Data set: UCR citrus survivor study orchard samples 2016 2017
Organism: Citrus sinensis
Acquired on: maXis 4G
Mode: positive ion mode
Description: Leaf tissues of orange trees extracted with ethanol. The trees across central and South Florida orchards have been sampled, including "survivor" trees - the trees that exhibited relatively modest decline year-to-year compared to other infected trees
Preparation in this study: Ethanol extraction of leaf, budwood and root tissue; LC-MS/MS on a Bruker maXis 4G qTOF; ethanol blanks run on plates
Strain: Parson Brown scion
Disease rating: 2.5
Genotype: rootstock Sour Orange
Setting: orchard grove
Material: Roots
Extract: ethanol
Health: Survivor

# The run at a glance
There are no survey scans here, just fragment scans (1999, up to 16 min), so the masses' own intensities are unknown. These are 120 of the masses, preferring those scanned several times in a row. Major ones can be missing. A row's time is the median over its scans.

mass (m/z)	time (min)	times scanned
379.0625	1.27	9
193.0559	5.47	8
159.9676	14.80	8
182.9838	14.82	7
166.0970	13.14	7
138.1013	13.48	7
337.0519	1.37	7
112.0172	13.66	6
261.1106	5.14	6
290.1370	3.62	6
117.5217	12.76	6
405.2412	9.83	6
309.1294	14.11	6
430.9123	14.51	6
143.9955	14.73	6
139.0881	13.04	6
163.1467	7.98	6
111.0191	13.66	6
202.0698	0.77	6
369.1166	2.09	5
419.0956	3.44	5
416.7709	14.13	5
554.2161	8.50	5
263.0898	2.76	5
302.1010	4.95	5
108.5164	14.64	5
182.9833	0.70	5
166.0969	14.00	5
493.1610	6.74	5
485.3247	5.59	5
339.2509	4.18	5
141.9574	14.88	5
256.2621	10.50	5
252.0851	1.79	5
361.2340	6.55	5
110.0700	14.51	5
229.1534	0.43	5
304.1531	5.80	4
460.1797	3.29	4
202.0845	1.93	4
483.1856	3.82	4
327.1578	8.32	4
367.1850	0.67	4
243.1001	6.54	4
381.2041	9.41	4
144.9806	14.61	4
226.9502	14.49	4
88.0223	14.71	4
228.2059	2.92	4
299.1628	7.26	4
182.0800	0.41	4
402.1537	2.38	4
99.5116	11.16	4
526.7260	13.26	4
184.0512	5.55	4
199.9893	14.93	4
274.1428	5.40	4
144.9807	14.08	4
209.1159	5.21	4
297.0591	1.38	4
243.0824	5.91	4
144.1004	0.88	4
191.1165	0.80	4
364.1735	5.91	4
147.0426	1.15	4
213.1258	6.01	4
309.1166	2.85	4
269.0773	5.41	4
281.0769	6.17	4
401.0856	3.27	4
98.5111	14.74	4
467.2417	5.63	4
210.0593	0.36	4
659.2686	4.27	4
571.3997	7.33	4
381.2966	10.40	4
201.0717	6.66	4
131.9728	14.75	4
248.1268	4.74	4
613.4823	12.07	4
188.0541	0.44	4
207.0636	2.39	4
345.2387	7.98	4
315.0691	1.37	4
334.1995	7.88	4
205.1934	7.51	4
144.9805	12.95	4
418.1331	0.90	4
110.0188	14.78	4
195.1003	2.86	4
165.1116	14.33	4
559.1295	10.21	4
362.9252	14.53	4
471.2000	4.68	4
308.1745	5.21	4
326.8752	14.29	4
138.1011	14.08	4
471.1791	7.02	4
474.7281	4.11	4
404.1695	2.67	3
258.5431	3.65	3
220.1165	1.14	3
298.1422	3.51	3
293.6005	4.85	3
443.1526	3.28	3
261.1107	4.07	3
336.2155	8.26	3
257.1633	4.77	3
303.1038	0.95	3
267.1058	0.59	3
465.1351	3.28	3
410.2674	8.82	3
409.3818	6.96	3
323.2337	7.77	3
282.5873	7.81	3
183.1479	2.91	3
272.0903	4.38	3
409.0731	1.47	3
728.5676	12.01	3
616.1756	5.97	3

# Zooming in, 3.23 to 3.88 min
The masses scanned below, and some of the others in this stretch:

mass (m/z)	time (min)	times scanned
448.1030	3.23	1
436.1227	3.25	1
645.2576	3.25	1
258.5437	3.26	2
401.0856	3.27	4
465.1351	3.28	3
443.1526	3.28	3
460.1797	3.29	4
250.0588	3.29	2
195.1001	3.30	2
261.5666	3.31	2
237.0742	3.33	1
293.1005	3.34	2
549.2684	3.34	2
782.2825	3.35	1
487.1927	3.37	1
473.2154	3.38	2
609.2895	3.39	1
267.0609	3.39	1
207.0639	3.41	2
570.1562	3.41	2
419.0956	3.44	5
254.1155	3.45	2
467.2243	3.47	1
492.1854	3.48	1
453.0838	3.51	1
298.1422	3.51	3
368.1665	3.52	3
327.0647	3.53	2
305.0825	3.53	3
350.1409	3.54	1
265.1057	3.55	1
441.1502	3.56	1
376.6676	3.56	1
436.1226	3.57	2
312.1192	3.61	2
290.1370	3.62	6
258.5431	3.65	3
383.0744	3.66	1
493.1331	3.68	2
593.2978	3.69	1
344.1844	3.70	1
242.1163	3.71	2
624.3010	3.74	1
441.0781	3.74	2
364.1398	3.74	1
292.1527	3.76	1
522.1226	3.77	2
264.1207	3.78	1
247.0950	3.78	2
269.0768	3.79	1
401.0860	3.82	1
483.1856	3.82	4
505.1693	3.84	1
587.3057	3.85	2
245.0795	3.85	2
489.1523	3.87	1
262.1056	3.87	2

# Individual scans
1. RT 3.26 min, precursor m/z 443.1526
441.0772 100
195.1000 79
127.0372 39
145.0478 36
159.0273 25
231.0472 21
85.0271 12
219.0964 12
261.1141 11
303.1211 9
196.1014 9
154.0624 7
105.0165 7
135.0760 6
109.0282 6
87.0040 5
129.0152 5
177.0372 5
C20H27O11+; most likely C20H26O11 as [M+H]+. No structure assigned.
Peak assignments: m/z 303.1211 C17H19O5+; m/z 231.0472 C9H11O7+; m/z 195.1000 C11H15O3+; m/z 177.0372 C6H9O6+; m/z 159.0273 C6H7O5+; m/z 145.0478 C6H9O4+; m/z 127.0372 C6H7O3+; m/z 109.0282 C6H5O2+; m/z 105.0165 C3H5O4+; m/z 85.0271 C4H5O2+

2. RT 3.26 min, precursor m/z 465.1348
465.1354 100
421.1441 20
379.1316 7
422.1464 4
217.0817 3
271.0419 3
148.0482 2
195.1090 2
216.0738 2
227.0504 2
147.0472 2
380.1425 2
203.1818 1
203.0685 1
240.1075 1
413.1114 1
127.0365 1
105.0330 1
Elutes with scan 1, and together they fit one molecule, C20H26O11, as [M+H]+ there and [M+Na]+ here. The ion is then C20H26NaO11+.
Peak assignments: m/z 465.1354 C20H26NaO11+ precursor; m/z 421.1441 C19H26NaO9+ loss of CO2; m/z 379.1316 C17H24NaO8+ loss of C3H2O3; m/z 227.0504 C8H12NaO6+; m/z 217.0817 C11H14NaO3+; m/z 203.0685 C12H11O3+; m/z 105.0330 C7H5O+
Chance of each structure for C20H26O11 [M+Na]+: CC=Cc1cc(OC)c(OC2OC(COC(=O)CC(=O)O)C(O)C(O)C2O)c(OC)c1 (in silico): 0.16; none of these: 0.84

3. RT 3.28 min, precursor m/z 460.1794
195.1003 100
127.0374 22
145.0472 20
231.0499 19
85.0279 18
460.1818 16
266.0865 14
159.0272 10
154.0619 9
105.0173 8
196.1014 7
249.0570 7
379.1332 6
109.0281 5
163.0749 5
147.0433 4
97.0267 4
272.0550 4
Appears at about the same time as scan 1, and the two masses fit one molecule, C20H26O11, as [M+H]+ there and [M+NH4]+ here. The ion is then C20H30NO11+.
Peak assignments: m/z 460.1818 C20H30NO11+ precursor; m/z 379.1332 C19H23O8+; m/z 266.0865 C9H16NO8+; m/z 249.0570 C9H13O8+; m/z 195.1003 C11H15O3+; m/z 163.0749 C10H11O2+; m/z 159.0272 C6H7O5+; m/z 147.0433 C9H7O2+; m/z 145.0472 C6H9O4+; m/z 127.0374 C6H7O3+; m/z 109.0281 C6H5O2+; m/z 105.0173 C3H5O4+; m/z 85.0279 C4H5O2+

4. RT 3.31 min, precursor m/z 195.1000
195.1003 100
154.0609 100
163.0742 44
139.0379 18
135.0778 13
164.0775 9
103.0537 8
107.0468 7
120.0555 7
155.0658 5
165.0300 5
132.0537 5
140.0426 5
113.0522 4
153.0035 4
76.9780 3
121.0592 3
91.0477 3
Composition C11H15O3+; not identified further. May be an in-source fragment.
Peak assignments: m/z 195.1003 C11H15O3+ precursor; m/z 163.0742 C10H11O2+ loss of CH4O; m/z 139.0379 C7H7O3+ loss of C4H8; m/z 135.0778 C9H11O+ loss of C2H4O2; m/z 107.0468 C7H7O+ loss of C4H8O2; m/z 103.0537 C8H7+ loss of C3H8O3

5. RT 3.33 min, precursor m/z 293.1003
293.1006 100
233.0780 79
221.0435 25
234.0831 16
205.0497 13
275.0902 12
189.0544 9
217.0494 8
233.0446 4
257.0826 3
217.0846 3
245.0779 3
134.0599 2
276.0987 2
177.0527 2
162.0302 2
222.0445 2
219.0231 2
C15H17O6+; most likely C15H16O6 as [M+H]+. No structure assigned. Class: Coumarins and derivatives.
Peak assignments: m/z 293.1006 C15H17O6+ precursor; m/z 275.0902 C15H15O5+ loss of H2O; m/z 233.0780 C13H13O4+ loss of C2H4O2; m/z 221.0435 C11H9O5+ loss of C4H8O; m/z 217.0846 C13H13O3+ loss of C2H4O3; m/z 217.0494 C12H9O4+ loss of C3H8O2; m/z 189.0544 C11H9O3+
Chance of each structure for C15H16O6 [M+H]+: Grandmarin, COc1cc2c(c3oc(=O)ccc13)C(O)C(O)C(C)(C)O2: 0.32; none of these: 0.68

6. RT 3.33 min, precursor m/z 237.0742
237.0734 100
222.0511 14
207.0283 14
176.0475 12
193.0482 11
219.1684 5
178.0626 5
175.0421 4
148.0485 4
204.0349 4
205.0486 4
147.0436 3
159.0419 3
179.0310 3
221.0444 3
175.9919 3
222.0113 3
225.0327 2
Composition C12H13O5+; not identified further. A better scan would help confirm this.

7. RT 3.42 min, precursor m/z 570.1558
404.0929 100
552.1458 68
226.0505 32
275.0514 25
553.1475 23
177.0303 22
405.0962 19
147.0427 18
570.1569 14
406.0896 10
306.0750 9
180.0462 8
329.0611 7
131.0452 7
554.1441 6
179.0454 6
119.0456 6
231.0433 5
Ranked ion formulas (unconfirmed): C23H28N3O14+ 0.21.

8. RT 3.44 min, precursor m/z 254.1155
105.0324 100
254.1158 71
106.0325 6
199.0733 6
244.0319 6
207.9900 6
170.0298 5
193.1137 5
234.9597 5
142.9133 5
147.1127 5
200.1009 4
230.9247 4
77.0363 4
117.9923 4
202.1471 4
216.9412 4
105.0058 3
Composition C16H16NO2+; not identified further. A better scan would help confirm this.
Peak assignments: m/z 254.1158 C16H16NO2+ precursor; m/z 199.0733 C13H11O2+ loss of C3H5N; m/z 105.0324 C7H5O+

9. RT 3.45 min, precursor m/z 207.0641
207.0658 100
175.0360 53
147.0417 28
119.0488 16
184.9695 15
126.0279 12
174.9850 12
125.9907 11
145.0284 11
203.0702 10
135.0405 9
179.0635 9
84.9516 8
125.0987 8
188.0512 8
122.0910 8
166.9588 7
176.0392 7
Ranked ion formulas (unconfirmed): C11H11O4+ 0.47. Mass differences fit CH4O to 175.0360, C2H4O2 to 147.0417.

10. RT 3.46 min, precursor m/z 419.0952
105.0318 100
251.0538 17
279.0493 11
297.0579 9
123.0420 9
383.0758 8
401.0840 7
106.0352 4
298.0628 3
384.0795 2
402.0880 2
Composition C20H19O10+; not identified further. Class: Organooxygen compounds.
Peak assignments: m/z 401.0840 C20H17O9+ loss of H2O; m/z 383.0758 C20H15O8+ loss of 2 H2O; m/z 297.0579 C13H13O8+; m/z 279.0493 C13H11O7+; m/z 251.0538 C12H11O6+; m/z 123.0420 C7H7O2+; m/z 105.0318 C7H5O+

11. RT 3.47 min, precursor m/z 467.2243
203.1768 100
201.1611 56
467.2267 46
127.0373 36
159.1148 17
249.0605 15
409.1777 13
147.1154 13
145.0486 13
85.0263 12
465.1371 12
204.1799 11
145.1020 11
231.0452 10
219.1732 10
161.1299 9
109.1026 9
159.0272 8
Best ion formula, uncertain: C24H35O9+.
Peak assignments: m/z 467.2267 C24H35O9+ precursor; m/z 249.0605 C9H13O8+; m/z 219.1732 C15H23O+; m/z 203.1768 C15H23+; m/z 201.1611 C15H21+; m/z 161.1299 C12H17+; m/z 159.1148 C12H15+; m/z 159.0272 C6H7O5+; m/z 147.1154 C11H15+; m/z 145.0486 C6H9O4+; m/z 127.0373 C6H7O3+; m/z 85.0263 C4H5O2+

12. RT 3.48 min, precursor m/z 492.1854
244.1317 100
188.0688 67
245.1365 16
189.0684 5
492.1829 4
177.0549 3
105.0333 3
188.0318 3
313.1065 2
Ranked ion formulas (unconfirmed): C24H30NO10+ 0.42.

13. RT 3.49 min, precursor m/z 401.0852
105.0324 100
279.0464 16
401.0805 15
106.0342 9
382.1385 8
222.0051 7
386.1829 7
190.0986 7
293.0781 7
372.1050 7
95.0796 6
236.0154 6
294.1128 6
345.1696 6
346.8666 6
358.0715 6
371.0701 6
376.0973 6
Best ion formula, uncertain: C20H17O9+. Another ion of the same compound would help confirm this.
Peak assignments: m/z 401.0805 C20H17O9+ precursor; m/z 371.0701 C19H15O8+ loss of CH2O; m/z 293.0781 C18H13O4+; m/z 279.0464 C13H11O7+; m/z 105.0324 C7H5O+

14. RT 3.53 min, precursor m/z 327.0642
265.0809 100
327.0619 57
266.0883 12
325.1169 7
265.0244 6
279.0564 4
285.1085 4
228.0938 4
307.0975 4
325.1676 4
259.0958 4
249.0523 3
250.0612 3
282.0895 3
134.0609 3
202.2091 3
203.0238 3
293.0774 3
Ranked ion formulas (unconfirmed): C13H15N2O6S+ 0.39.

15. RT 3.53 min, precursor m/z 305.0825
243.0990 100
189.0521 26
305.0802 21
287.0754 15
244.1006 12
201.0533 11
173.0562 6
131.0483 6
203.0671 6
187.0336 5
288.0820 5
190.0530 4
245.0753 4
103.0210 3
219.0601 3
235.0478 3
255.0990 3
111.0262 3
Ranked ion formulas (unconfirmed): C14H18NaO4S+ 0.11.

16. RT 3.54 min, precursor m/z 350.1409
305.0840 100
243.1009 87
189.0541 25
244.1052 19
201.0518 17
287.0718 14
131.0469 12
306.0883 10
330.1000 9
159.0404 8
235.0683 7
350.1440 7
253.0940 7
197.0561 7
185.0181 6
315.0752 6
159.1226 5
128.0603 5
Ranked ion formulas (unconfirmed): C18H24NO4S+ 0.21.

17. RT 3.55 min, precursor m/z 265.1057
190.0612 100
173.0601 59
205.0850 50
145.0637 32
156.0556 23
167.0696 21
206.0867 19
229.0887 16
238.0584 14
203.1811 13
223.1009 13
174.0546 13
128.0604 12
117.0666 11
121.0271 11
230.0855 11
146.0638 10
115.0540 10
Best ion formula, uncertain: C14H17O5+. A better scan would help confirm this.
Peak assignments: m/z 205.0850 C12H13O3+ loss of C2H4O2; m/z 167.0696 C9H11O3+ loss of C5H6O2; m/z 145.0637 C10H9O+; m/z 121.0271 C7H5O2+; m/z 115.0540 C9H7+

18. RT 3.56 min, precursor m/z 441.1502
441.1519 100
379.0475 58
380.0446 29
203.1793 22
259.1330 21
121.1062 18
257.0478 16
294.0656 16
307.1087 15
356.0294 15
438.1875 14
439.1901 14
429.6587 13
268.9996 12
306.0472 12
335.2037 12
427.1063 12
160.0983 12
Best ion formula, uncertain: C22H26NaO8+. Another ion of the same compound would help confirm this.

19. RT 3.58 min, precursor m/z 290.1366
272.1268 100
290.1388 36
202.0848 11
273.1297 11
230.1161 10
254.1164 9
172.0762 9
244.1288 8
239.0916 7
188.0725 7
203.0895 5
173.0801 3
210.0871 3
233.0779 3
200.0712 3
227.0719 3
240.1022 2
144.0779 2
C16H20NO4+; most likely C16H19NO4 as [M+H]+. No structure assigned. Class: Quinolines and derivatives.
Peak assignments: m/z 290.1388 C16H20NO4+ precursor; m/z 272.1268 C16H18NO3+ loss of H2O; m/z 254.1164 C16H16NO2+ loss of 2 H2O; m/z 244.1288 C15H18NO2+ loss of CH2O2; m/z 230.1161 C14H16NO2+ loss of C2H4O2; m/z 202.0848 C12H12NO2+ loss of C4H8O2
Chance of each structure for C16H19NO4 [M+H]+: COc1c(CC(=O)C(C)(C)O)c(=O)n(C)c2ccccc12 (in silico): 0.16; none of these: 0.84

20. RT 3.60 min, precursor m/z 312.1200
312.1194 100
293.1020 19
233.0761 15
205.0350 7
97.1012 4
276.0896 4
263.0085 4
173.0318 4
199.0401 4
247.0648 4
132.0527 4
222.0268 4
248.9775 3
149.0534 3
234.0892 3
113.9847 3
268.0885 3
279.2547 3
Appears at about the same time as scan 19, and together they fit one molecule, C16H19NO4, as [M+H]+ there and [M+Na]+ here. The ion is then C16H19NNaO4+.

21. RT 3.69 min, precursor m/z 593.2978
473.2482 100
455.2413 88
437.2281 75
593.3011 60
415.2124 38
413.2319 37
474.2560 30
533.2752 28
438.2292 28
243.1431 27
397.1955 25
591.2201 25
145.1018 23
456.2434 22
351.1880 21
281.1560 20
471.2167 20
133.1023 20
Mass differences fit C2H4O2 to 533.2752, C6H12O6 to 413.2319.

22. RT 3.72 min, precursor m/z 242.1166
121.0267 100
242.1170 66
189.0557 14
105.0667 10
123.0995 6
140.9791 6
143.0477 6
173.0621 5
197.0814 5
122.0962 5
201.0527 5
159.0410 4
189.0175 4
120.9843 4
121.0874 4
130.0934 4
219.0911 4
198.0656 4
Composition C15H16NO2+; not identified further.
Peak assignments: m/z 242.1170 C15H16NO2+ precursor; m/z 143.0477 C10H7O+ loss of C5H9NO; m/z 122.0962 C8H12N+; m/z 121.0267 C7H5O2+

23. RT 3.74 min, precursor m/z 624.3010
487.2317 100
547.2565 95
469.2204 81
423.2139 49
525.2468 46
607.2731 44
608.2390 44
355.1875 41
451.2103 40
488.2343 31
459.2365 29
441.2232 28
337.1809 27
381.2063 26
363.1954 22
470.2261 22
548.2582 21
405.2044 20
Composition C31H46NO12+; not identified further.
Peak assignments: m/z 607.2731 C31H43O12+ loss of NH3; m/z 525.2468 C30H37O8+; m/z 469.2204 C20H37O12+; m/z 451.2103 C20H35O11+; m/z 441.2232 C26H33O6+; m/z 381.2063 C17H33O9+; m/z 363.1954 C17H31O8+; m/z 355.1875 C22H27O4+; m/z 337.1809 C15H29O8+

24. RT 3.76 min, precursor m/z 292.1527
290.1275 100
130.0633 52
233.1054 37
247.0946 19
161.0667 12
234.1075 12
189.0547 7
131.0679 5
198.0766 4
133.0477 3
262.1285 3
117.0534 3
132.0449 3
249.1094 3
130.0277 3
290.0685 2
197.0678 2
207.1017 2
Best ion formula, uncertain: C16H22NO4+. A better scan would help confirm this.

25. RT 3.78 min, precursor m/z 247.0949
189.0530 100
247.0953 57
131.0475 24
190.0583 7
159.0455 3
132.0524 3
[M+H]+ of C14H14O4; a weak lead is 7-methoxy-8-(3-oxobutyl)chromen-2-one, COc1ccc2ccc(=O)oc2c1CCC(C)=O or something close to it. Class: Coumarins and derivatives.
Peak assignments: m/z 247.0953 C14H15O4+ precursor; m/z 189.0530 C11H9O3+ loss of C3H6O; m/z 131.0475 C9H7O+
Chance of each structure for C14H14O4 [M+H]+: 7-methoxy-8-(3-oxobutyl)chromen-2-one, COc1ccc2ccc(=O)oc2c1CCC(C)=O: 0.42; none of these: 0.58

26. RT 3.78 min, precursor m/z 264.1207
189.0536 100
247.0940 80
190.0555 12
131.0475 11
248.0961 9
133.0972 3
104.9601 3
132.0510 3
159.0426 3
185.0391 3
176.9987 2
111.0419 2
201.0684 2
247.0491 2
Elutes with scan 25, and together they fit one molecule, C14H14O4, as [M+H]+ there and [M+NH4]+ here. So this ion is probably C14H18NO4+.
Peak assignments: m/z 247.0940 C14H15O4+ loss of NH3; m/z 189.0536 C11H9O3+ loss of C3H9NO; m/z 131.0475 C9H7O+
Chance of each structure for C14H14O4 [M+NH4]+: 7-methoxy-8-(3-oxobutyl)chromen-2-one, COc1ccc2ccc(=O)oc2c1CCC(C)=O: 0.46; none of these: 0.54

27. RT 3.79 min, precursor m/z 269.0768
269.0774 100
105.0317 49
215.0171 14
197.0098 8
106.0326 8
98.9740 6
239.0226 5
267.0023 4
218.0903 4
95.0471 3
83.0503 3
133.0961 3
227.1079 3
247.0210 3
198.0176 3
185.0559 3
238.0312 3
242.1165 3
Appears at about the same time as scan 25, and the two masses fit one molecule, C14H14O4, as [M+H]+ there and [M+Na]+ here. The ion is then C14H14NaO4+.
Peak assignments: m/z 269.0774 C14H14NaO4+ precursor; m/z 185.0559 C10H10NaO2+ loss of C4H4O2; m/z 105.0317 C7H5O+

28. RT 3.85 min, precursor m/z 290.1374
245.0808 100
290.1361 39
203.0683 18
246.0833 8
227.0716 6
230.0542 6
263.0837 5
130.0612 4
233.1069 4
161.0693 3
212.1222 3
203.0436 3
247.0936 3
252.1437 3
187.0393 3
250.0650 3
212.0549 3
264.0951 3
Best ion formula, uncertain: C16H20NO4+.
Peak assignments: m/z 290.1361 C16H20NO4+ precursor; m/z 245.0808 C14H13O4+ loss of C2H7N; m/z 203.0683 C12H11O3+ loss of C4H9NO

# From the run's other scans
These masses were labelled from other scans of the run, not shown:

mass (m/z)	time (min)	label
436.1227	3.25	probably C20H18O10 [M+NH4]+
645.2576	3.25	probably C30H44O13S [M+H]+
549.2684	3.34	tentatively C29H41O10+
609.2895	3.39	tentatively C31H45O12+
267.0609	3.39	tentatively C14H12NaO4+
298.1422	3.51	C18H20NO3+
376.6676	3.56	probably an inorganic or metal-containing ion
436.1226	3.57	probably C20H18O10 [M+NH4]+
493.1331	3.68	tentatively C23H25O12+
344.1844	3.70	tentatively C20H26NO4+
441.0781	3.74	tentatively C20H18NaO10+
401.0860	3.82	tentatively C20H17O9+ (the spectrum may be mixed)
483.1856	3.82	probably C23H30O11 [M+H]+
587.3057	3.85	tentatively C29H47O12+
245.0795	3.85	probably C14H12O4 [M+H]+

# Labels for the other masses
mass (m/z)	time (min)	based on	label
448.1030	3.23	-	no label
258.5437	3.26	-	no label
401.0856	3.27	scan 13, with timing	probably [M+H-H2O]+ of the molecule that gives 436.1227 (C20H18O10)
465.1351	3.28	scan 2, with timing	probably [M+Na]+ of the molecule that gives 443.1526 (C20H26O11)
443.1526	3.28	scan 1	probably C20H26O11 [M+H]+
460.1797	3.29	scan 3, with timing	probably [M+NH4]+ of the molecule that gives 443.1526 (C20H26O11)
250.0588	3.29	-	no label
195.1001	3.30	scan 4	C11H15O3+
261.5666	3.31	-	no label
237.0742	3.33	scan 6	probably C12H13O5+
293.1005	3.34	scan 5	probably C15H16O6 [M+H]+
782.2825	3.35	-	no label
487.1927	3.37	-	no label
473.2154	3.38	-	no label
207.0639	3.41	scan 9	no label
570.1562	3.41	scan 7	no label
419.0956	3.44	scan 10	C20H19O10+
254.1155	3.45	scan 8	probably C16H16NO2+
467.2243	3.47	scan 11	tentatively C24H35O9+
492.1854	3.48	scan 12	no label
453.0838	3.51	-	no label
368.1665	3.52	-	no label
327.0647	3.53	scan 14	no label
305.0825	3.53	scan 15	no label
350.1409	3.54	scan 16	no label
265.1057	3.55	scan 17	tentatively C14H17O5+
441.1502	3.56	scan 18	tentatively C22H26NaO8+
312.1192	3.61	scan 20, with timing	probably [M+Na]+ of the molecule that gives 290.1370 (C16H19NO4)
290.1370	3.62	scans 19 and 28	probably C16H19NO4 [M+H]+
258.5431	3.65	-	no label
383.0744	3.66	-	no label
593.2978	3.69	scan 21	no label
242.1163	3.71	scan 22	C15H16NO2+
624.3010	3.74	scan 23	C31H46NO12+
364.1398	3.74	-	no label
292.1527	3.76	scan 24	tentatively C16H22NO4+
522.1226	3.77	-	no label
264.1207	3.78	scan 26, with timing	probably [M+NH4]+ of the molecule that gives 247.0950 (tentatively 7-methoxy-8-(3-oxobutyl)chromen-2-one or an isomer)
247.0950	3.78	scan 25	tentatively 7-methoxy-8-(3-oxobutyl)chromen-2-one or an isomer, C14H14O4 [M+H]+
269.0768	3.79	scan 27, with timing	probably [M+Na]+ of the molecule that gives 247.0950 (tentatively 7-methoxy-8-(3-oxobutyl)chromen-2-one or an isomer)
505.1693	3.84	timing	probably [M+Na]+ of the molecule that gives 483.1856 (C23H30O11)
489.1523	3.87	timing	probably [2M+H]+ of the molecule that gives 245.0795 (C14H12O4)
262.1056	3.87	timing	probably [M+NH4]+ of the molecule that gives 245.0795 (C14H12O4)

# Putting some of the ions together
- At 3.25 min, 2 masses probably come from one molecule, C20H18O10: 436.1227 [M+NH4]+ and 401.0856 [M+H-H2O]+.
- At 3.28 min, 3 masses probably come from one molecule, C20H26O11: 443.1526 [M+H]+, 465.1351 [M+Na]+ and 460.1797 [M+NH4]+.
- At 3.62 min, 2 masses probably come from one molecule, C16H19NO4: 290.1370 [M+H]+ and 312.1192 [M+Na]+.
- At 3.78 min, 3 masses probably come from one molecule, tentatively 7-methoxy-8-(3-oxobutyl)chromen-2-one or an isomer (C14H14O4): 247.0950 [M+H]+, 269.0768 [M+Na]+ and 264.1207 [M+NH4]+.
- At 3.82 min, 2 masses probably come from one molecule, C23H30O11: 483.1856 [M+H]+ and 505.1693 [M+Na]+.
- At 3.85 min, 3 masses probably come from one molecule, C14H12O4: 245.0795 [M+H]+, 262.1056 [M+NH4]+ and 489.1523 [2M+H]+.